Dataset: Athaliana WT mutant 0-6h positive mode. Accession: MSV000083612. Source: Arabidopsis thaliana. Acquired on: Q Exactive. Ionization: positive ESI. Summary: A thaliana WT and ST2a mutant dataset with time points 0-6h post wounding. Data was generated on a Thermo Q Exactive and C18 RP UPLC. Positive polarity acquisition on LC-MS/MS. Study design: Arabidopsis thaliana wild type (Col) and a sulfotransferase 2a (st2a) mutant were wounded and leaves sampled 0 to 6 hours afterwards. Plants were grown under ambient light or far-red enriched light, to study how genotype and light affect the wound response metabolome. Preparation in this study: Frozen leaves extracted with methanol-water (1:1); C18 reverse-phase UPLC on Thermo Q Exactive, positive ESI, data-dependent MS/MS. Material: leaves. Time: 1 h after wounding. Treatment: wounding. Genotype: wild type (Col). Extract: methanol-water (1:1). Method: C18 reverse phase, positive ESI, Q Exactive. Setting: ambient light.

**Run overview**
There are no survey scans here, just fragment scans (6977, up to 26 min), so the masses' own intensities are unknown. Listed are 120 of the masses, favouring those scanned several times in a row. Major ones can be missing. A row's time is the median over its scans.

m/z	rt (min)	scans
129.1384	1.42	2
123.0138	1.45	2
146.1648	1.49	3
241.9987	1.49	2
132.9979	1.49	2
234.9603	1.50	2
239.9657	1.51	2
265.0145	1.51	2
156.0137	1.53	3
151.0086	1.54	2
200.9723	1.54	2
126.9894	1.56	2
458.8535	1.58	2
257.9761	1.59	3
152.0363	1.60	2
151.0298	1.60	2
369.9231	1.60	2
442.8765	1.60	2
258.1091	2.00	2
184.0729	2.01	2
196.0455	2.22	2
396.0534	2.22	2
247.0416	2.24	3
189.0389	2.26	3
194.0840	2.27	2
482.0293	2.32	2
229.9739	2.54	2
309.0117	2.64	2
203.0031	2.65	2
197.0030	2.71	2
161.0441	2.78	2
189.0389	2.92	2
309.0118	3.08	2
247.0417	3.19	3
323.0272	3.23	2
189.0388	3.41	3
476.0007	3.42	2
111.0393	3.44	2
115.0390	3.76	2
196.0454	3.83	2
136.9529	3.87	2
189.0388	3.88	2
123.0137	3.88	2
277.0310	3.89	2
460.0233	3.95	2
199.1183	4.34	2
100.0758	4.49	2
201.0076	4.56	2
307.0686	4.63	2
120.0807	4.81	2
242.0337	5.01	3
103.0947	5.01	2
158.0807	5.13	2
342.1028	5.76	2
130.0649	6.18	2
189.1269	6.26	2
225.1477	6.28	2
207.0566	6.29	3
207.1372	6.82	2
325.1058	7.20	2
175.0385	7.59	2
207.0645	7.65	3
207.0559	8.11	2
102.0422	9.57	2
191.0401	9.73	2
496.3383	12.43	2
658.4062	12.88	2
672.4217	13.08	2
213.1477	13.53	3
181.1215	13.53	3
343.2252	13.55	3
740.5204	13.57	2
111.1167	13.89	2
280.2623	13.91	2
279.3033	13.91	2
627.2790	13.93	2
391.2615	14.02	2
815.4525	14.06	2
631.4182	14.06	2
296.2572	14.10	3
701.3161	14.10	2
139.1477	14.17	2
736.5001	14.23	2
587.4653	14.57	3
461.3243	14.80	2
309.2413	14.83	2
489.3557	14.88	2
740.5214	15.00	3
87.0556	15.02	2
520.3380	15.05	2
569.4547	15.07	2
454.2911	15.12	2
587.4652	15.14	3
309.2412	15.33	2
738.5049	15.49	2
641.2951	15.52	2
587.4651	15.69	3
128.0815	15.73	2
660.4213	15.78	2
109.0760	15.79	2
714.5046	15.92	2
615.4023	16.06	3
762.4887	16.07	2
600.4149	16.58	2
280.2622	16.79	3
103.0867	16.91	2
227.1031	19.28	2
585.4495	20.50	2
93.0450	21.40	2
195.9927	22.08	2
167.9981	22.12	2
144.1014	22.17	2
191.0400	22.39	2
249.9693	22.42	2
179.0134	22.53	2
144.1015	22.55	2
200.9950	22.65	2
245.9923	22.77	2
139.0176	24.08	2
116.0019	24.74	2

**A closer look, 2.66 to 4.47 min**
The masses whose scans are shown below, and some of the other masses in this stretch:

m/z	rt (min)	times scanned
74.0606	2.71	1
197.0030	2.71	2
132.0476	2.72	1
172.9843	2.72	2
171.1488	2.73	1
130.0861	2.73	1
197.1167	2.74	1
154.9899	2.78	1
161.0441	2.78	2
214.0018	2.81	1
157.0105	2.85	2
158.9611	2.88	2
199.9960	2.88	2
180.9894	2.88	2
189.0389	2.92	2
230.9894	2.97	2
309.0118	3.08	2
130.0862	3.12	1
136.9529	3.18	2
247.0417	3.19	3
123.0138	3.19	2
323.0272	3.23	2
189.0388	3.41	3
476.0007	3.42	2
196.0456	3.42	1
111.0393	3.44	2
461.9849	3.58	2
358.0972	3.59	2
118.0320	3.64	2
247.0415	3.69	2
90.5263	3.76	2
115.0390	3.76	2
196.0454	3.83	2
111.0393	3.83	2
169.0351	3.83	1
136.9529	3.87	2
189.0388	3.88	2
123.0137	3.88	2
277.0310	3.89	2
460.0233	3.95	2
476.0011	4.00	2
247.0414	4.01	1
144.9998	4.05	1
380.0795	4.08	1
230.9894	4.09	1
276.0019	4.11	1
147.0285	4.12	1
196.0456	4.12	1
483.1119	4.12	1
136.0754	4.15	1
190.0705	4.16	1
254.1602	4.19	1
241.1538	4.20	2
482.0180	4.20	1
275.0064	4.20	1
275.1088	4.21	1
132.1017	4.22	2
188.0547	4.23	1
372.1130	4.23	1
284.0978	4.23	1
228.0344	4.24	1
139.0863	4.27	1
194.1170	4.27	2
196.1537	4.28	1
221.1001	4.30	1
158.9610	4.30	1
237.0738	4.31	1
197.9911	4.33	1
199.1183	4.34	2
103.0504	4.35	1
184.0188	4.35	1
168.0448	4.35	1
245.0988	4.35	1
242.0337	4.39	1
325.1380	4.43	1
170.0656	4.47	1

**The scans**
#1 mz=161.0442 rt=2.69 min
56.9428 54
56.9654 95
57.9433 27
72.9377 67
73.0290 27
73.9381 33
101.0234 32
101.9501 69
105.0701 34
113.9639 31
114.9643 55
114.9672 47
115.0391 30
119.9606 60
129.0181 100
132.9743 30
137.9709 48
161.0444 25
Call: C6H9O5+; most likely C6H8O5 as [M+H]+. No structure assigned. Some main peaks are unassigned, so the spectrum may be mixed.

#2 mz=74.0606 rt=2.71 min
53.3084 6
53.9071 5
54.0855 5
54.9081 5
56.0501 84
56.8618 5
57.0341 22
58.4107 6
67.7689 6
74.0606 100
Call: Ion formula probably C3H8NO+. Confidence 0.81.
Peaks: 74.0606 = precursor | 57.0341 = C3H5O+ (loss of NH3) | 56.0501 = C3H6N+ (loss of H2O)
Chance of each structure for C3H7NO [M+H]+: N-Methylacetamide, CNC(C)=O (0.07) | 3-methylaziridin-2-ol, CC1NC1O (0.06) | Aminoacetone, CC(=O)CN (0.04) | 1-(methylideneamino)ethanol, C=NC(C)O (0.04) | Acetone oxime, CC(C)=NO (0.03) | not listed (0.76)

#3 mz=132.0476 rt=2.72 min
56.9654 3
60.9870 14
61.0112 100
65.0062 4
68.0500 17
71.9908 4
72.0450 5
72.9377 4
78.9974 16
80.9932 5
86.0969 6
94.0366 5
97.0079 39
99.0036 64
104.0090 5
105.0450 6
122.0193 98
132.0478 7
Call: Ion formula probably C5H10NOS+. Some main peaks are unassigned, so the spectrum may be mixed.

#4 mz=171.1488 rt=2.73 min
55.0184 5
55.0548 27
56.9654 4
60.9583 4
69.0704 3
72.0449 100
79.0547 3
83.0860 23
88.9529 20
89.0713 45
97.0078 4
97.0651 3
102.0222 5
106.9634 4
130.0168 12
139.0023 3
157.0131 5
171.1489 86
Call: C9H19N2O+; most likely C9H18N2O as [M+H]+. No structure assigned. Confidence 0.86.
Peaks: 171.1489 = precursor | 89.0713 = C3H9N2O+ (loss of C6H10) | 83.0860 = C6H11+ (loss of C3H8N2O) | 72.0449 = C3H6NO+ (loss of C6H13N) | 55.0548 = C4H7+ (loss of C5H12N2O) | 55.0184 = C3H3O+ (loss of C6H16N2)
Chance of each structure for C9H18N2O [M+H]+: 3-Cyclohexyl-1,1-dimethylurea, CN(C)C(=O)NC1CCCCC1 (0.37) | not listed (0.63)

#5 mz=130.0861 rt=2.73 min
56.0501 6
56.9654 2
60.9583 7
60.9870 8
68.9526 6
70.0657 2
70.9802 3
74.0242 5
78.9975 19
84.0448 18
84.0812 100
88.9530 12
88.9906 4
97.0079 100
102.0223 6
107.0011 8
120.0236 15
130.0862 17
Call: The ion is C6H12NO2+.

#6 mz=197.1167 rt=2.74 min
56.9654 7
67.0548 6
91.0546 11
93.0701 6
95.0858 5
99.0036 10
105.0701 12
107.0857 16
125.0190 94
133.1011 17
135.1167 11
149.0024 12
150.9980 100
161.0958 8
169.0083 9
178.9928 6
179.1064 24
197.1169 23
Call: C11H17O3+; most likely C11H16O3 as [M+H]+. No structure assigned. Some main peaks are unassigned, so the spectrum may be mixed.

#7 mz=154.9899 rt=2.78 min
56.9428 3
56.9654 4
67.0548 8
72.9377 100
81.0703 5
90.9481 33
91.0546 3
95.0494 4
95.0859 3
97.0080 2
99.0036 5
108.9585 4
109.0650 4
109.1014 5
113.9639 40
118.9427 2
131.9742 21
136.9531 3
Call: Reads as iron adduct ion (FeC4H7N2O+). Confidence 0.97.

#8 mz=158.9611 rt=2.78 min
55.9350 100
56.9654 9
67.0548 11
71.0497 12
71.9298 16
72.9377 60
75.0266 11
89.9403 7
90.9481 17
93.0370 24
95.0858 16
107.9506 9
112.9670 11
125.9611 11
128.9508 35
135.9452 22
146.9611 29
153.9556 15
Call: Likely inorganic or metal-containing ion. Confidence 0.80.

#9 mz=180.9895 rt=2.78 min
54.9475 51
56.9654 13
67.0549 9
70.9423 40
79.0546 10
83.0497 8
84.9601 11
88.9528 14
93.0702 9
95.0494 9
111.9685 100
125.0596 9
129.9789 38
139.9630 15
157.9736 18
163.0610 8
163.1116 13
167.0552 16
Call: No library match. No formula scored well.

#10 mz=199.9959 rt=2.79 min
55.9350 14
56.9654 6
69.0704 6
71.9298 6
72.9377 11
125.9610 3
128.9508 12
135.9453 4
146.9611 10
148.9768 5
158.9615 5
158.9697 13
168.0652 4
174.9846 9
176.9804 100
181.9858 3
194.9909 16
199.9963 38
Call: Likely inorganic or metal-containing ion. Confidence 0.80.

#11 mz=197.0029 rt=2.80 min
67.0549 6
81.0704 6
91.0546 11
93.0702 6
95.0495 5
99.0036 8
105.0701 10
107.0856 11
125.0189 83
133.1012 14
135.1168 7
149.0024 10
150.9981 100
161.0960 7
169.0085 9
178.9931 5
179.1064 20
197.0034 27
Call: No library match. Ranked ion formulas (unconfirmed): C6H10ClO3S+ 0.16. Mass differences fit CH2O2 to 150.9981.

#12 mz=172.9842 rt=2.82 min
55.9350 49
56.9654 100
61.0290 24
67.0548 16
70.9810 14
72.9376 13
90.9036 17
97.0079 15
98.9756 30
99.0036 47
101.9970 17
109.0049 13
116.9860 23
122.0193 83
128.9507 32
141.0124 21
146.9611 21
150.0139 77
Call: Likely inorganic or metal-containing ion. A better scan would help confirm this. Confidence 0.78.

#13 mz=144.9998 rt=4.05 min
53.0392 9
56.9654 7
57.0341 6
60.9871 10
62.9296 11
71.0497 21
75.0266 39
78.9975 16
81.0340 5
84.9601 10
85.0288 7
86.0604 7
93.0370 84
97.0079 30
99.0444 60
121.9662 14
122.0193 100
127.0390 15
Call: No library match. No formula scored well.

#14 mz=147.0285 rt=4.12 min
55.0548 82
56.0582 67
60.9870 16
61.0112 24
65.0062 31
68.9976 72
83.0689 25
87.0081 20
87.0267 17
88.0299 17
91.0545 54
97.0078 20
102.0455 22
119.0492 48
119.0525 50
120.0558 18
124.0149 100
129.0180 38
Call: Ion formula probably C5H7O5+. May be an in-source fragment. Some main peaks are unassigned, so the spectrum may be mixed.

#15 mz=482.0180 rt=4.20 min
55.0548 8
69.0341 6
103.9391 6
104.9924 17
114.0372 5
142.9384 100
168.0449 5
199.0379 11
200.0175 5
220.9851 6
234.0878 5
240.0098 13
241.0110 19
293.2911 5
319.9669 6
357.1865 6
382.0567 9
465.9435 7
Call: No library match. No formula scored well. By mass alone: 69.0341 C4H5O+, 55.0548 C4H7+.

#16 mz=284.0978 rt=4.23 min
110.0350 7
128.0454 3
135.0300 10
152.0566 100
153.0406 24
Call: C10H14N5O5+; most likely C10H13N5O5 as [M+H]+. No structure assigned. Confidence 1.00.
Peaks: 153.0406 = C5H5N4O2+ (loss of C5H9NO3) | 152.0566 = C5H6N5O+ (loss of C5H8O4) | 110.0350 = C4H4N3O+ (loss of C6H10N2O4)
Chance of each structure for C10H13N5O5 [M+H]+: Guanosine, Nc1nc2c(ncn2C2OC(CO)C(O)C2O)c(=O)[nH]1 (0.37) | not listed (0.63)

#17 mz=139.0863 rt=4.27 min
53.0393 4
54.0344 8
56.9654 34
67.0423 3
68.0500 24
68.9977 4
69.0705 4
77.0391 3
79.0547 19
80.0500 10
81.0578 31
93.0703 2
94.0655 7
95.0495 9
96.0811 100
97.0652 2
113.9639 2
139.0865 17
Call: C7H11N2O+; most likely C7H10N2O as [M+H]+. No structure assigned. Confidence 0.76.
Peaks: 139.0865 = precursor | 96.0811 = C6H10N+ (loss of HNCO) | 95.0495 = C6H7O+ (loss of CH4N2) | 94.0655 = C6H8N+ (loss of CH3NO) | 80.0500 = C5H6N+ (loss of C2H5NO) | 79.0547 = C6H7+ (loss of CH4N2O) | 68.0500 = C4H6N+ (loss of C3H5NO) | 54.0344 = C3H4N+ (loss of C4H7NO) | 53.0393 = C4H5+ (loss of C3H6N2O)

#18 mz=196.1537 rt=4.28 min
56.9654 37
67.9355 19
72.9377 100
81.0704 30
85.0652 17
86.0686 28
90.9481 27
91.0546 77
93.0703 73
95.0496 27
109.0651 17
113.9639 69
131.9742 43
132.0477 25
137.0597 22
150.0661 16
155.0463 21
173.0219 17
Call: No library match. No formula scored well.

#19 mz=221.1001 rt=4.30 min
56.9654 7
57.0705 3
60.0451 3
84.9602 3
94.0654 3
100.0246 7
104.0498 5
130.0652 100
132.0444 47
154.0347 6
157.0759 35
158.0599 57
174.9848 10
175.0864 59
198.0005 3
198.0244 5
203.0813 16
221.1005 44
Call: The ion is C8H14N4NaO2+. This ion alone may not settle the call. Some main peaks are unassigned, so the spectrum may be mixed.

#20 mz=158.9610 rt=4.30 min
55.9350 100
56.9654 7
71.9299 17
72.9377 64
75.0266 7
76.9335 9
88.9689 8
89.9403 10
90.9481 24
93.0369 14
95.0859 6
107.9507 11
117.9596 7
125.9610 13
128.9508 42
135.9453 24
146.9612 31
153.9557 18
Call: Likely inorganic or metal-containing ion. Confidence 0.80.

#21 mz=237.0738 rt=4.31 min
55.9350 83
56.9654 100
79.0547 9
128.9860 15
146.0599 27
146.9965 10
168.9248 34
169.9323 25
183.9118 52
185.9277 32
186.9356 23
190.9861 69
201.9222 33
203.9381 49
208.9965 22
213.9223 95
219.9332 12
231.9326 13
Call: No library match. No formula scored well. By mass alone: 79.0547 C6H7+.

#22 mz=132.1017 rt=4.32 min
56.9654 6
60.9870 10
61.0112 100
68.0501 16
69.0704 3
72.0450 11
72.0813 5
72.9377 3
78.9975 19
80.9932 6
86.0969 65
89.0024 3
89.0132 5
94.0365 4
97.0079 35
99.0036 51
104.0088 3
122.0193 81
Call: C6H14NO2+; most likely C6H13NO2 as [M+H]+. No structure assigned. Some main peaks are unassigned, so the spectrum may be mixed.

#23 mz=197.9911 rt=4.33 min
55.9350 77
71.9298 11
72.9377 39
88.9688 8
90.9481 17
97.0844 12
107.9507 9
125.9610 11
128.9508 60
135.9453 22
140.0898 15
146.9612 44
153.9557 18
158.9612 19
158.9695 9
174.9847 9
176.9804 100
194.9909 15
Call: Likely inorganic or metal-containing ion. Confidence 0.80.

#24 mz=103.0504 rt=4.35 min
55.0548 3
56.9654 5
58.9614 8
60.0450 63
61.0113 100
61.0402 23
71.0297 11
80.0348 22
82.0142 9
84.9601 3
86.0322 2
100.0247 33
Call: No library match. No formula scored well. Mass differences fit C2H2O to 61.0402, HNCO to 60.0450. By mass alone: 60.0450 C2H6NO+.

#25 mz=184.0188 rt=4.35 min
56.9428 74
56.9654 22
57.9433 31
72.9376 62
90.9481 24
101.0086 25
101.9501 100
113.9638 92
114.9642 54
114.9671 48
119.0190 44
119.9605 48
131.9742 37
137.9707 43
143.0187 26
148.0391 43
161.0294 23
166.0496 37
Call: The ion is C6H11KNOS+. This ion alone may not settle the call. Some main peaks are unassigned, so the spectrum may be mixed.

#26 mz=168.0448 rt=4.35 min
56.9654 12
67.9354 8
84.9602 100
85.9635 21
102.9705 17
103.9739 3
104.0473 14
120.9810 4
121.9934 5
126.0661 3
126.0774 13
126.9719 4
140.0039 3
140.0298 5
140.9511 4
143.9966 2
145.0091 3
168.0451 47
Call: Ion formula probably C6H11NNaOS+. Confidence 0.67.
Peaks: 168.0451 = precursor | 104.0473 = C5H7NNa+ (loss of CH4OS)
Chance of each structure for C6H11NOS [M+Na]+: 5-methylsulfinylpentyl nitrile, C[S+]([O-])CCCCC#N (0.42) | not listed (0.58)

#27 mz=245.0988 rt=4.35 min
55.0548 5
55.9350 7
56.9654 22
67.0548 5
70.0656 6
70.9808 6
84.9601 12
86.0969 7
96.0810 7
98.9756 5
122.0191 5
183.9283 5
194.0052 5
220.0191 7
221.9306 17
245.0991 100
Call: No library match. No formula scored well. By mass alone: 67.0548 C5H7+, 55.0548 C4H7+.

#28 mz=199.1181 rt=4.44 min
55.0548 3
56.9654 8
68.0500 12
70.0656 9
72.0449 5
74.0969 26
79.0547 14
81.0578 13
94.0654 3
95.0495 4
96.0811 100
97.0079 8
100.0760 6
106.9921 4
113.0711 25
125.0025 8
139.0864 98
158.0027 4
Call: C8H15N4O2+; most likely C8H14N4O2 as [M+H]+. No structure assigned. Confidence 0.81.
Peaks: 139.0864 = C7H11N2O+ (loss of CH4N2O) | 113.0711 = C5H9N2O+ (loss of C3H6N2O) | 100.0760 = C5H10NO+ (loss of C3H5N3O) | 96.0811 = C6H10N+ (loss of C2H5N3O2) | 79.0547 = C6H7+ (loss of C2H8N4O2) | 74.0969 = C4H12N+ (loss of C4H3N3O2) | 72.0449 = C3H6NO+ (loss of C5H9N3O) | 70.0656 = C4H8N+ (loss of C4H7N3O2) | 68.0500 = C4H6N+ (loss of C4H9N3O2)

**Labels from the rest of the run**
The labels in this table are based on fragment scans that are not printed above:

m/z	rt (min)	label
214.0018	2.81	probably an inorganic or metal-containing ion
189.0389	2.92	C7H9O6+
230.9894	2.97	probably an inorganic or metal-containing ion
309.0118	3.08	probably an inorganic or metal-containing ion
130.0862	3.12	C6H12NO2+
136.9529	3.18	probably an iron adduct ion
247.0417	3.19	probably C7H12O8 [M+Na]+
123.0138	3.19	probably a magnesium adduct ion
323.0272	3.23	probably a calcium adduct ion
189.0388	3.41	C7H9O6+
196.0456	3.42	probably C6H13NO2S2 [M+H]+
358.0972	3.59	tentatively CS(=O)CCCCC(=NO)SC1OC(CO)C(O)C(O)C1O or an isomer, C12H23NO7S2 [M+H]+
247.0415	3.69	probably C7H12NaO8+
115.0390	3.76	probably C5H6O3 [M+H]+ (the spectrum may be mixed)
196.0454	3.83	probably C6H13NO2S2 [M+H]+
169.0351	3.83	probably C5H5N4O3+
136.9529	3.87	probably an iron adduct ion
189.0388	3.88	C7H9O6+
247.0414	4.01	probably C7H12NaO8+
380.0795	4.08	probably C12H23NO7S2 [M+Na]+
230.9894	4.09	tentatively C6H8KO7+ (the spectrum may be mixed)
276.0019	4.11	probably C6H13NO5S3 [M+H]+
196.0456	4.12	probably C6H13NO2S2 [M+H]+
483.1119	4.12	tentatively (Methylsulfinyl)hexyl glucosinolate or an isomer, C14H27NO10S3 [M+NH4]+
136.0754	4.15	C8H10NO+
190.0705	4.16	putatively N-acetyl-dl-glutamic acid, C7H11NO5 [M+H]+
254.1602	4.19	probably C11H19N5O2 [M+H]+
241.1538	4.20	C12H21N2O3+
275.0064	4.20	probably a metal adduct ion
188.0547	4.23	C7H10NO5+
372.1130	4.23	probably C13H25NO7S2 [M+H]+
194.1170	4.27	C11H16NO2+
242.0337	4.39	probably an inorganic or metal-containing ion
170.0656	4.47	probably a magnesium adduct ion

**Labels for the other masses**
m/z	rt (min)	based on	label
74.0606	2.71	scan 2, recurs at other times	tentatively C3H8NO+ (perhaps background, or a peak's tail)
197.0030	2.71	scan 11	unknown
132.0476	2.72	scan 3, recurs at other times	tentatively C5H10NOS+ (the spectrum may be mixed) (perhaps background, or a peak's tail)
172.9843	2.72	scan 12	probably an inorganic or metal-containing ion
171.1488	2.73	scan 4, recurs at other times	probably C9H18N2O [M+H]+ (perhaps background, or a peak's tail)
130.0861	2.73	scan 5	probably C6H12NO2+
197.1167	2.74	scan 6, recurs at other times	probably C11H16O3 [M+H]+ (the spectrum may be mixed) (perhaps background, or a peak's tail)
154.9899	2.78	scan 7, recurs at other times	probably an iron adduct ion (perhaps background, or a peak's tail)
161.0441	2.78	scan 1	probably C6H8O5 [M+H]+ (the spectrum may be mixed)
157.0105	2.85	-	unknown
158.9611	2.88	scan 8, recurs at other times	probably an inorganic or metal-containing ion (perhaps background, or a peak's tail)
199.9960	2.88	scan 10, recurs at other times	probably an inorganic or metal-containing ion (perhaps background, or a peak's tail)
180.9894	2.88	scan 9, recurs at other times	unknown (perhaps background, or a peak's tail)
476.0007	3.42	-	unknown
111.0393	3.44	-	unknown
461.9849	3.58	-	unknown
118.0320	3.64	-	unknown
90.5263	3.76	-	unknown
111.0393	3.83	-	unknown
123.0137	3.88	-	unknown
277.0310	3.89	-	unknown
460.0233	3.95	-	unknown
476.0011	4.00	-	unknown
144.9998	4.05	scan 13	unknown
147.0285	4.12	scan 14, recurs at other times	tentatively C5H7O5+ (the spectrum may be mixed) (perhaps background, or a peak's tail)
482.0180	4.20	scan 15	unknown
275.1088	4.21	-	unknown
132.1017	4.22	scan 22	probably C6H13NO2 [M+H]+ (the spectrum may be mixed)
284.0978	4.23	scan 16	probably C10H13N5O5 [M+H]+
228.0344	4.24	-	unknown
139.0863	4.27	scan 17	probably C7H10N2O [M+H]+
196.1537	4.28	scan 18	unknown
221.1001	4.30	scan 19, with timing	probably [M+Na]+ of the molecule that gives 199.1183 (C8H14N4O2)
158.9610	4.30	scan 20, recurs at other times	probably an inorganic or metal-containing ion (perhaps background, or a peak's tail)
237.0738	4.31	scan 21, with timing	probably [M+K]+ of the molecule that gives 199.1183 (C8H14N4O2)
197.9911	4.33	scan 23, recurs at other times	probably an inorganic or metal-containing ion (perhaps background, or a peak's tail)
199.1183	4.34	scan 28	probably C8H14N4O2 [M+H]+
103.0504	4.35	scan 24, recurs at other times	unknown (perhaps background, or a peak's tail)
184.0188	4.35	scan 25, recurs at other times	probably C6H11KNOS+ (the spectrum may be mixed) (perhaps background, or a peak's tail)
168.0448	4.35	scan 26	tentatively C6H11NNaOS+
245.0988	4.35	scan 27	unknown
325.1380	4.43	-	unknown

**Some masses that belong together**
- At 4.34 min, 3 masses probably come from one molecule, C8H14N4O2: 199.1183 [M+H]+, 221.1001 [M+Na]+ and 237.0738 [M+K]+.